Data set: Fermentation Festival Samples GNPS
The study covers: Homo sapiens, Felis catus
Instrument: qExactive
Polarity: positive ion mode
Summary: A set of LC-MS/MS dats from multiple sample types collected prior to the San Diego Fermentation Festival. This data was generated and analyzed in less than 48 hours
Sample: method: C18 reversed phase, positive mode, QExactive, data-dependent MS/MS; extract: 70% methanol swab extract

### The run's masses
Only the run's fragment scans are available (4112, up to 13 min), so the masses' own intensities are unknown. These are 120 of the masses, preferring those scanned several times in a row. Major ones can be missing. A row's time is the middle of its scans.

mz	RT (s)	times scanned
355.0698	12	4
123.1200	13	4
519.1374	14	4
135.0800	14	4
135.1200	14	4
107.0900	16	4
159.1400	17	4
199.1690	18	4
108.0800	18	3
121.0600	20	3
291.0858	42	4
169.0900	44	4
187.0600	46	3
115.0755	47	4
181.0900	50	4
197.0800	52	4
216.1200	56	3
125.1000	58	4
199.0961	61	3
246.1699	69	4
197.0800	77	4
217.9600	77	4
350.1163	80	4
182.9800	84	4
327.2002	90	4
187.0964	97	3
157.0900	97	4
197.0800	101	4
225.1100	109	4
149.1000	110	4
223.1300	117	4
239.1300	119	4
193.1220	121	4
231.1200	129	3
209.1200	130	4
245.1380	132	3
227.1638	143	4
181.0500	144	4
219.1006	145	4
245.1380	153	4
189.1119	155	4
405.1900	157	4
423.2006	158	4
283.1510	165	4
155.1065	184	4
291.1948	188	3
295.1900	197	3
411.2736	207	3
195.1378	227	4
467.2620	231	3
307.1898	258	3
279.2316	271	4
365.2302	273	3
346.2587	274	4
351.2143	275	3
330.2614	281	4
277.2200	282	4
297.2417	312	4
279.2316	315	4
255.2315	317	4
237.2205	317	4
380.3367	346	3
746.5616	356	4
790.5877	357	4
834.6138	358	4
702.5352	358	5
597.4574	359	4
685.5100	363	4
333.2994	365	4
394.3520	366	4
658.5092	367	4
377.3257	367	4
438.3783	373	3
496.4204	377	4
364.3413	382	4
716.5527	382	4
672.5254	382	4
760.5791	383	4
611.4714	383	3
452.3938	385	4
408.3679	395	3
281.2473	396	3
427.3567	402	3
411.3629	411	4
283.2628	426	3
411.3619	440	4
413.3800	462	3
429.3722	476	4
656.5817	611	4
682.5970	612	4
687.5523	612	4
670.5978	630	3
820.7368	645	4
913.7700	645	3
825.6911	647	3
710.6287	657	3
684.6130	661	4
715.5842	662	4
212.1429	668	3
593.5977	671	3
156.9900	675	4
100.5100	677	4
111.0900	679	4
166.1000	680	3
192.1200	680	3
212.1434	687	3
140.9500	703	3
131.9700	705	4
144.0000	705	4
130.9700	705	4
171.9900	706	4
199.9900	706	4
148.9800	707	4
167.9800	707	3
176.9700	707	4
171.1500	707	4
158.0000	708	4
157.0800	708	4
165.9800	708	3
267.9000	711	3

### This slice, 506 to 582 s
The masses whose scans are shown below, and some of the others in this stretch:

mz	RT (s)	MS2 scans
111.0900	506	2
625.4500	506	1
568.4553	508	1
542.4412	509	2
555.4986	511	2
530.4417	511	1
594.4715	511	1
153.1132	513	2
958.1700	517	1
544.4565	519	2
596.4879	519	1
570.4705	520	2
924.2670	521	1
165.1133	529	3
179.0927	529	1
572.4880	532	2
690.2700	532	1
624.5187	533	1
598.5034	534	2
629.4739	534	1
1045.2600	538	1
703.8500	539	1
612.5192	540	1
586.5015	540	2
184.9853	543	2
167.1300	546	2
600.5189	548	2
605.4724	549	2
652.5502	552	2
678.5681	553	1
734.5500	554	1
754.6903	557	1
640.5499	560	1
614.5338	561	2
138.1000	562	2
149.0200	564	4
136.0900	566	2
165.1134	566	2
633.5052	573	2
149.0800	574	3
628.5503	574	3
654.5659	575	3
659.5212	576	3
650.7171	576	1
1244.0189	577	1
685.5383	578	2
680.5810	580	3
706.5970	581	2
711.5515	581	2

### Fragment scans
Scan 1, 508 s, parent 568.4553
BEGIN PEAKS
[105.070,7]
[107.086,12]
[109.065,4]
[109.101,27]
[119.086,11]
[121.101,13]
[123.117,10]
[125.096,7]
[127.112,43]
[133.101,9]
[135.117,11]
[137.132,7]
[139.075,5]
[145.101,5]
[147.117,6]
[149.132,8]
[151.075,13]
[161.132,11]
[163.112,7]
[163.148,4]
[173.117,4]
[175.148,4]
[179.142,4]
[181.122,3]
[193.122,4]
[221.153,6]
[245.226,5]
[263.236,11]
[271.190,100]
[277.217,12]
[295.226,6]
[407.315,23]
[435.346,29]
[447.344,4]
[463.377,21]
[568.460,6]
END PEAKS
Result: [M+NH4]+ of TG 30:2, C33H58O6 (rule-based lipid annotation). Only the total of carbons and double bonds is known.
Annotated peaks: 568.460 = precursor | 463.377 = C29H51O4+ | 435.346 = C27H47O4+ | 407.315 = C25H43O4+ | 277.217 = C18H29O2+ | 271.190 = C15H27O4+ | 263.236 = C18H31O+ | 245.226 = C18H29+ | 221.153 = C14H21O2+ | 163.148 = C12H19+ | 163.112 = C11H15O+ | 161.132 = C12H17+ | 151.075 = C9H11O2+ | 149.132 = C11H17+ | 147.117 = C11H15+ | 145.101 = C11H13+ | 139.075 = C8H11O2+ | 137.132 = C10H17+ | 135.117 = C10H15+ | 133.101 = C10H13+ | 127.112 = C8H15O+ | 125.096 = C8H13O+ | 123.117 = C9H15+ | 119.086 = C9H11+ | 109.101 = C8H13+ | 107.086 = C8H11+ | 105.070 = C8H9+

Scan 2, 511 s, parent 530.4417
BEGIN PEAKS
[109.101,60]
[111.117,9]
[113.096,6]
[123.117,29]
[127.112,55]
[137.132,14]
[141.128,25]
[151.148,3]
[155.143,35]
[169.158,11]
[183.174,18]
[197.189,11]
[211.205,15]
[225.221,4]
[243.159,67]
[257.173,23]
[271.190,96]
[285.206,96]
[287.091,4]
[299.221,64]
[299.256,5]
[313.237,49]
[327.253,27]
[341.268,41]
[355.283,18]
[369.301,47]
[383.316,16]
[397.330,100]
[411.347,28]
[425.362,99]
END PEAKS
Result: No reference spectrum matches. No formula scored well. Fragments with one fitting formula: 169.158 C11H21O+, 155.143 C10H19O+, 141.128 C9H17O+, 137.132 C10H17+, 127.112 C8H15O+, 123.117 C9H15+, 113.096 C7H13O+, 111.117 C8H15+, 109.101 C8H13+.

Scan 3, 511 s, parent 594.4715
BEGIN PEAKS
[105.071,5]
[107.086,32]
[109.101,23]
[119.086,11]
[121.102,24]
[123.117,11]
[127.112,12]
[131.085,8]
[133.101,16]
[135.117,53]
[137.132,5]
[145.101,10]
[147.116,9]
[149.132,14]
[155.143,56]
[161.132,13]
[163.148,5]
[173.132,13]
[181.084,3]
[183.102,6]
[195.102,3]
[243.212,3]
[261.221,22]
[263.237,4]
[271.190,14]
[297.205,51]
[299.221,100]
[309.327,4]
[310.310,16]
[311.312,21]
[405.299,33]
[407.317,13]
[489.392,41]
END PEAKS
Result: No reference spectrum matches. No formula scored well. Fragments with one fitting formula: 173.132 C13H17+, 161.132 C12H17+, 155.143 C10H19O+, 149.132 C11H17+, 147.116 C11H15+, 137.132 C10H17+, 135.117 C10H15+, 133.101 C10H13+, 127.112 C8H15O+, 123.117 C9H15+, 119.086 C9H11+, 109.101 C8H13+, 107.086 C8H11+.

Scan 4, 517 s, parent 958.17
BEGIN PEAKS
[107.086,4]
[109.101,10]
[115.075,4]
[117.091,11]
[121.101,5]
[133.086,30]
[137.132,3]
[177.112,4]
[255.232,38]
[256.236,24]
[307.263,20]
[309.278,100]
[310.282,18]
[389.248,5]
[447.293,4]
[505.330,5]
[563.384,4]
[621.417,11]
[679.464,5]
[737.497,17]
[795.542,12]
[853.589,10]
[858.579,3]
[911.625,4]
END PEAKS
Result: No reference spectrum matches. No formula scored well. Fragments with one fitting formula: 133.086 C6H13O3+, 117.091 C6H13O2+, 109.101 C8H13+. Often a marker: 133.086 (polyethylene glycol unit); isomers are possible.

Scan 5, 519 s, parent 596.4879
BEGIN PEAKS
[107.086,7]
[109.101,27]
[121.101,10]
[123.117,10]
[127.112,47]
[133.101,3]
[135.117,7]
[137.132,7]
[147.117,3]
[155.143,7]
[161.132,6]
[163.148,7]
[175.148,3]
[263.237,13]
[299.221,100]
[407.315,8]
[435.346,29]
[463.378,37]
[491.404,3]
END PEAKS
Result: triacylglycerol; TG 32:2; C35H62O6; [M+NH4]+.
Annotated peaks: 463.378 = C29H51O4+ | 435.346 = C27H47O4+ | 407.315 = C25H43O4+ | 299.221 = C17H31O4+ | 263.237 = C18H31O+ | 163.148 = C12H19+ | 161.132 = C12H17+ | 155.143 = C10H19O+ | 137.132 = C10H17+ | 135.117 = C10H15+ | 127.112 = C8H15O+ | 123.117 = C9H15+ | 109.101 = C8H13+ | 107.086 = C8H11+

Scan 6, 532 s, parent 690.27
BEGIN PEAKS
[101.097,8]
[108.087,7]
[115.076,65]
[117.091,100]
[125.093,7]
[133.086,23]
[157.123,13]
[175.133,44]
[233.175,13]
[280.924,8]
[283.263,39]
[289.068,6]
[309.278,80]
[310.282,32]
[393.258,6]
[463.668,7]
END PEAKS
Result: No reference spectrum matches. No formula scored well. Fragments with one fitting formula: 157.123 C9H17O2+, 133.086 C6H13O3+, 117.091 C6H13O2+, 115.076 C6H11O2+, 101.097 C6H13O+. Often a marker: 133.086 (polyethylene glycol unit); isomers are possible.

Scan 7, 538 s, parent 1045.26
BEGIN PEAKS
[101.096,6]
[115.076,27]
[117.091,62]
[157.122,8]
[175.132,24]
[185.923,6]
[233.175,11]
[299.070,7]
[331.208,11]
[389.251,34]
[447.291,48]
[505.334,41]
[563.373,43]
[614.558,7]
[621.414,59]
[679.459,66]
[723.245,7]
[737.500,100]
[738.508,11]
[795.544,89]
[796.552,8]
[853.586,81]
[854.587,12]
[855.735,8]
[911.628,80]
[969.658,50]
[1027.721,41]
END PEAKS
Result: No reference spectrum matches. No formula scored well. Fragments with one fitting formula: 117.091 C6H13O2+, 115.076 C6H11O2+, 101.096 C6H13O+.

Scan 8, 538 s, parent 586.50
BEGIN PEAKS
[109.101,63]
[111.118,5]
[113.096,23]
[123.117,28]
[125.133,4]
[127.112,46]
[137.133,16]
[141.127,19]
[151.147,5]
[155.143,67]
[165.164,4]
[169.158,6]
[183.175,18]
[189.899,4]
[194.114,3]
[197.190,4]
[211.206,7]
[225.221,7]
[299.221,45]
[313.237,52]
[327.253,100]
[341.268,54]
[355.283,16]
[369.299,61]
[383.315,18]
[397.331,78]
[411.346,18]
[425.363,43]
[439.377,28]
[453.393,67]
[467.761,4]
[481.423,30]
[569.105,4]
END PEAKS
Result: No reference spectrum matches. No formula scored well. Fragments with one fitting formula: 169.158 C11H21O+, 155.143 C10H19O+, 141.127 C9H17O+, 137.133 C10H17+, 127.112 C8H15O+, 123.117 C9H15+, 113.096 C7H13O+, 109.101 C8H13+.

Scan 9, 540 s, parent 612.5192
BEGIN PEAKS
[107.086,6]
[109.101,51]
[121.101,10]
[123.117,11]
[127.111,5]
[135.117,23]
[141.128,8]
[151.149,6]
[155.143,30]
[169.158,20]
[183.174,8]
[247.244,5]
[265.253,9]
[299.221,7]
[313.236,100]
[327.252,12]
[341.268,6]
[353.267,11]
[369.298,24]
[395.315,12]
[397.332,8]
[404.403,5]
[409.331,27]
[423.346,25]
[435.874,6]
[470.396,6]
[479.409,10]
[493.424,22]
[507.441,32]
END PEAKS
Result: Level 3: TG 33:1 | C36H66O6 | [M+NH4]+.
Annotated peaks: 507.441 = C32H59O4+ | 493.424 = C31H57O4+ | 479.409 = C30H55O4+ | 423.346 = C26H47O4+ | 409.331 = C25H45O4+ | 397.332 = C24H45O4+ | 395.315 = C24H43O4+ | 341.268 = C20H37O4+ | 327.252 = C19H35O4+ | 299.221 = C17H31O4+ | 265.253 = C18H33O+ | 183.174 = C12H23O+ | 169.158 = C11H21O+ | 155.143 = C10H19O+ | 151.149 = C11H19+ | 141.128 = C9H17O+ | 135.117 = C10H15+ | 127.111 = C8H15O+ | 123.117 = C9H15+ | 109.101 = C8H13+ | 107.086 = C8H11+

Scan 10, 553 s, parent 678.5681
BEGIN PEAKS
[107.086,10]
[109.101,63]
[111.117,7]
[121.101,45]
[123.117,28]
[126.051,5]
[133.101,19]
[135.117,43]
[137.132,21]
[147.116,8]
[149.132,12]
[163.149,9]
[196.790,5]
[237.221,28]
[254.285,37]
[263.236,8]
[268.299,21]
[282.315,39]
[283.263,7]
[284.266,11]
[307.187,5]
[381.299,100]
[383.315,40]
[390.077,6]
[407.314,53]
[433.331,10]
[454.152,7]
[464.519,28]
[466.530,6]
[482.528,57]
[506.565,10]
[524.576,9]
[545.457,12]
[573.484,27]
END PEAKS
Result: The ion is best explained as C41H76NO6+.
Annotated peaks: 545.457 = C35H61O4+ | 506.565 = C35H72N+ | 482.528 = C32H68NO+ | 464.519 = C32H66N+ | 433.331 = C27H45O4+ | 383.315 = C23H43O4+ | 381.299 = C23H41O4+ | 283.263 = C18H35O2+ | 282.315 = C19H40N+ | 268.299 = C18H38N+ | 263.236 = C18H31O+ | 254.285 = C17H36N+ | 237.221 = C16H29O+ | 163.149 = C12H19+ | 149.132 = C11H17+ | 147.116 = C11H15+ | 137.132 = C10H17+ | 135.117 = C10H15+ | 133.101 = C10H13+ | 123.117 = C9H15+ | 111.117 = C8H15+ | 109.101 = C8H13+ | 107.086 = C8H11+

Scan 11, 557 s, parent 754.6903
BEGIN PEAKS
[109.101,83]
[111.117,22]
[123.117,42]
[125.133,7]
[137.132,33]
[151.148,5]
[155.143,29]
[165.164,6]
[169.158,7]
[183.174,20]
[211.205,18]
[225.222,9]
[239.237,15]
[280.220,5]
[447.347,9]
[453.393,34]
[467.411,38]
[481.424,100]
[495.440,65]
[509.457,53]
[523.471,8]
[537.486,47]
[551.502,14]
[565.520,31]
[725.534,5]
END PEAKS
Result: triacylglycerol; TG 43:0; C46H88O6; [M+NH4]+. Only the total of carbons and double bonds is known.
Annotated peaks: 565.520 = C36H69O4+ | 551.502 = C35H67O4+ | 537.486 = C34H65O4+ | 523.471 = C33H63O4+ | 509.457 = C32H61O4+ | 495.440 = C31H59O4+ | 481.424 = C30H57O4+ | 467.411 = C29H55O4+ | 453.393 = C28H53O4+ | 239.237 = C16H31O+ | 225.222 = C15H29O+ | 211.205 = C14H27O+ | 183.174 = C12H23O+ | 169.158 = C11H21O+ | 165.164 = C12H21+ | 155.143 = C10H19O+ | 151.148 = C11H19+ | 137.132 = C10H17+ | 125.133 = C9H17+ | 123.117 = C9H15+ | 111.117 = C8H15+ | 109.101 = C8H13+

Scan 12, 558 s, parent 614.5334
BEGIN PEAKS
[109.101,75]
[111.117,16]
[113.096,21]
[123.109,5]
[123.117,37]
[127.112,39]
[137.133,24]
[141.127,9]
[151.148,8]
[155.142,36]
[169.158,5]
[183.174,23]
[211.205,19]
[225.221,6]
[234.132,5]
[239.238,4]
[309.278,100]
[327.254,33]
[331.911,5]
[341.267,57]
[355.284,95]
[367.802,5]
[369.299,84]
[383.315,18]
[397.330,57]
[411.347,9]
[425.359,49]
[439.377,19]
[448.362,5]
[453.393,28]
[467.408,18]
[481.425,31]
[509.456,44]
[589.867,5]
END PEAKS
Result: triacylglycerol; TG 33:0; C36H68O6; [M+NH4]+.
Annotated peaks: 509.456 = C32H61O4+ | 481.425 = C30H57O4+ | 467.408 = C29H55O4+ | 453.393 = C28H53O4+ | 448.362 = C24H50NO6+ | 439.377 = C27H51O4+ | 411.347 = C25H47O4+ | 397.330 = C24H45O4+ | 383.315 = C23H43O4+ | 369.299 = C22H41O4+ | 355.284 = C21H39O4+ | 309.278 = C20H37O2+ | 225.221 = C15H29O+ | 211.205 = C14H27O+ | 183.174 = C12H23O+ | 169.158 = C11H21O+ | 155.142 = C10H19O+ | 151.148 = C11H19+ | 141.127 = C9H17O+ | 137.133 = C10H17+ | 127.112 = C8H15O+ | 123.117 = C9H15+ | 113.096 = C7H13O+ | 111.117 = C8H15+ | 109.101 = C8H13+

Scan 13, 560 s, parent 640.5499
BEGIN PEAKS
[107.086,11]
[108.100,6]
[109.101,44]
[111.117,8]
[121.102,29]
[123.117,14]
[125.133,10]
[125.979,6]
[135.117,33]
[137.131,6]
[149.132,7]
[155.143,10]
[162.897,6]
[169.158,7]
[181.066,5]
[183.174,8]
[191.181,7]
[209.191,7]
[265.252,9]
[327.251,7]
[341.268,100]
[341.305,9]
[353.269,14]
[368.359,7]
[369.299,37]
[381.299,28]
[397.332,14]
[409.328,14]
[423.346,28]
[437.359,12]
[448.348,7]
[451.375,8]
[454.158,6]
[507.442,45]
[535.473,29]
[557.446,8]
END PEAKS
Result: [M+NH4]+ of TG 35:1, C38H70O6 (rule-based lipid annotation).
Annotated peaks: 535.473 = C34H63O4+ | 507.442 = C32H59O4+ | 423.346 = C26H47O4+ | 397.332 = C24H45O4+ | 381.299 = C23H41O4+ | 369.299 = C22H41O4+ | 353.269 = C21H37O4+ | 341.305 = C21H41O3+ | 341.268 = C20H37O4+ | 265.252 = C18H33O+ | 209.191 = C14H25O+ | 183.174 = C12H23O+ | 155.143 = C10H19O+ | 149.132 = C11H17+ | 137.131 = C10H17+ | 135.117 = C10H15+ | 125.133 = C9H17+ | 123.117 = C9H15+ | 111.117 = C8H15+ | 109.101 = C8H13+ | 107.086 = C8H11+

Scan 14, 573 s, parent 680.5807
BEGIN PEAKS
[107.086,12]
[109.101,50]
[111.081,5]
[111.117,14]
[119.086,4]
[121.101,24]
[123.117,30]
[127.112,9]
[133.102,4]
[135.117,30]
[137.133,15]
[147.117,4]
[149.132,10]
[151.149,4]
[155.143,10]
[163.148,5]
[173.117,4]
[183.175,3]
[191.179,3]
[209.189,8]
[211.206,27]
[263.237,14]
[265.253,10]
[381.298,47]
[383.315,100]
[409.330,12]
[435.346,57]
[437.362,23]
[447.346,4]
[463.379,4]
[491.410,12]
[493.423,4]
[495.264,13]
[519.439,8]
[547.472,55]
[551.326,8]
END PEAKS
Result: Lipid: TG 38:2 (C41H74O6, [M+NH4]+).
Annotated peaks: 547.472 = C35H63O4+ | 519.439 = C33H59O4+ | 491.410 = C31H55O4+ | 463.379 = C29H51O4+ | 437.362 = C27H49O4+ | 435.346 = C27H47O4+ | 409.330 = C25H45O4+ | 383.315 = C23H43O4+ | 265.253 = C18H33O+ | 263.237 = C18H31O+ | 211.206 = C14H27O+ | 209.189 = C14H25O+ | 163.148 = C12H19+ | 155.143 = C10H19O+ | 149.132 = C11H17+ | 147.117 = C11H15+ | 137.133 = C10H17+ | 135.117 = C10H15+ | 127.112 = C8H15O+ | 123.117 = C9H15+ | 111.117 = C8H15+ | 111.081 = C7H11O+ | 109.101 = C8H13+ | 107.086 = C8H11+

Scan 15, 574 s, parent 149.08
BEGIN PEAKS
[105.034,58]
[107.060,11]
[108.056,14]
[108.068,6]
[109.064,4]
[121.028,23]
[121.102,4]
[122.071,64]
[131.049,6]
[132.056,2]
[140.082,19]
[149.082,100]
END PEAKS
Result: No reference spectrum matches. No formula scored well.

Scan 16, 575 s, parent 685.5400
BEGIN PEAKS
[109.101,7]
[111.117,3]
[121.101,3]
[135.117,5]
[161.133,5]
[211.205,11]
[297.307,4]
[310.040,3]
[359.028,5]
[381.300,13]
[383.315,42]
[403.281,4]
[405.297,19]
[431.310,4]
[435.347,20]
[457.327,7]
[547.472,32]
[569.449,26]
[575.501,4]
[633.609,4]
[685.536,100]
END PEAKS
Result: Appears at about the same time as scan 14, and the two masses fit one molecule, C41H74O6, as [M+NH4]+ there and [M+Na]+ here. From this scan alone: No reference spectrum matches. No formula scored well. Fragments with one fitting formula: 135.117 C10H15+, 109.101 C8H13+.

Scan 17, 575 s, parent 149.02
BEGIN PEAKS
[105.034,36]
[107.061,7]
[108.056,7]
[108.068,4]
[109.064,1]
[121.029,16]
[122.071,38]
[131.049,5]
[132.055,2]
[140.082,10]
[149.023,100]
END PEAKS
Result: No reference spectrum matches. No formula scored well.

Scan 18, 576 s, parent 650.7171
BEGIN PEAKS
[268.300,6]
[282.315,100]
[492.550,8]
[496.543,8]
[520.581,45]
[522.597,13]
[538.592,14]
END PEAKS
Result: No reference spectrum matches. No formula scored well.

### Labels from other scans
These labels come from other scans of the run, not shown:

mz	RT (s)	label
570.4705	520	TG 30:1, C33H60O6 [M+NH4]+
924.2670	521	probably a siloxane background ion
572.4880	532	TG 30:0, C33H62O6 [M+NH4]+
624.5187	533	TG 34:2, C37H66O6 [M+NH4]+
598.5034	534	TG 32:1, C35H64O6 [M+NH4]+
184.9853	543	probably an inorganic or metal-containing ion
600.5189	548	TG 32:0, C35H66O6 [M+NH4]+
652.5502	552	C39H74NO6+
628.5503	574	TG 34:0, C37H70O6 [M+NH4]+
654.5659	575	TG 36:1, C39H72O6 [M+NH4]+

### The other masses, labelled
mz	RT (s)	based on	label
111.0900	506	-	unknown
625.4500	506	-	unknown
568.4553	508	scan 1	TG 30:2, C33H58O6 [M+NH4]+
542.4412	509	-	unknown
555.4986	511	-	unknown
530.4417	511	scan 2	unknown
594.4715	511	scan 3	unknown
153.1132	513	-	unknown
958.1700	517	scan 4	unknown
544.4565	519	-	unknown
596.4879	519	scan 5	TG 32:2, C35H62O6 [M+NH4]+
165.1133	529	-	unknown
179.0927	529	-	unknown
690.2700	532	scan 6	unknown
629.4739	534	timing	probably [M+Na]+ of the molecule that gives 624.5187 (TG 34:2)
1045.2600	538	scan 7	unknown
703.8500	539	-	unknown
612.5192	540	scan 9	TG 33:1, C36H66O6 [M+NH4]+
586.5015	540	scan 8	unknown
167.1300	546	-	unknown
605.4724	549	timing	probably [M+Na]+ of the molecule that gives 600.5189 (TG 32:0)
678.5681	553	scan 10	C41H76NO6+
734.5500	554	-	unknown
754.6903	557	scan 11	TG 43:0, C46H88O6 [M+NH4]+
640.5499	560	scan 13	TG 35:1, C38H70O6 [M+NH4]+
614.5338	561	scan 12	TG 33:0, C36H68O6 [M+NH4]+
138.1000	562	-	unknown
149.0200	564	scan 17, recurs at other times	unknown (perhaps background, or a peak's tail)
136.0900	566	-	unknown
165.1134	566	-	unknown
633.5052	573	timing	probably [M+Na]+ of the molecule that gives 628.5503 (TG 34:0)
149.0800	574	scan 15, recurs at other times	unknown (perhaps background, or a peak's tail)
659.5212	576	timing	probably [M+Na]+ of the molecule that gives 654.5659 (TG 36:1)
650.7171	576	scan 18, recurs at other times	unknown (perhaps background, or a peak's tail)
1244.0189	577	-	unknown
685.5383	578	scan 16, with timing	probably [M+Na]+ of the molecule that gives 680.5810 (TG 38:2)
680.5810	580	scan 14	TG 38:2, C41H74O6 [M+NH4]+
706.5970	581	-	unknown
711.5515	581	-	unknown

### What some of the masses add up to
- At 533 s, 2 masses probably come from one molecule, TG 34:2 (C37H66O6): 624.5187 [M+NH4]+ and 629.4739 [M+Na]+.
- At 548 s, 2 masses probably come from one molecule, TG 32:0 (C35H66O6): 600.5189 [M+NH4]+ and 605.4724 [M+Na]+.
- At 574 s, 2 masses probably come from one molecule, TG 34:0 (C37H70O6): 628.5503 [M+NH4]+ and 633.5052 [M+Na]+.
- At 575 s, 2 masses probably come from one molecule, TG 36:1 (C39H72O6): 654.5659 [M+NH4]+ and 659.5212 [M+Na]+.
- At 580 s, 2 masses probably come from one molecule, TG 38:2 (C41H74O6): 680.5810 [M+NH4]+ and 685.5383 [M+Na]+.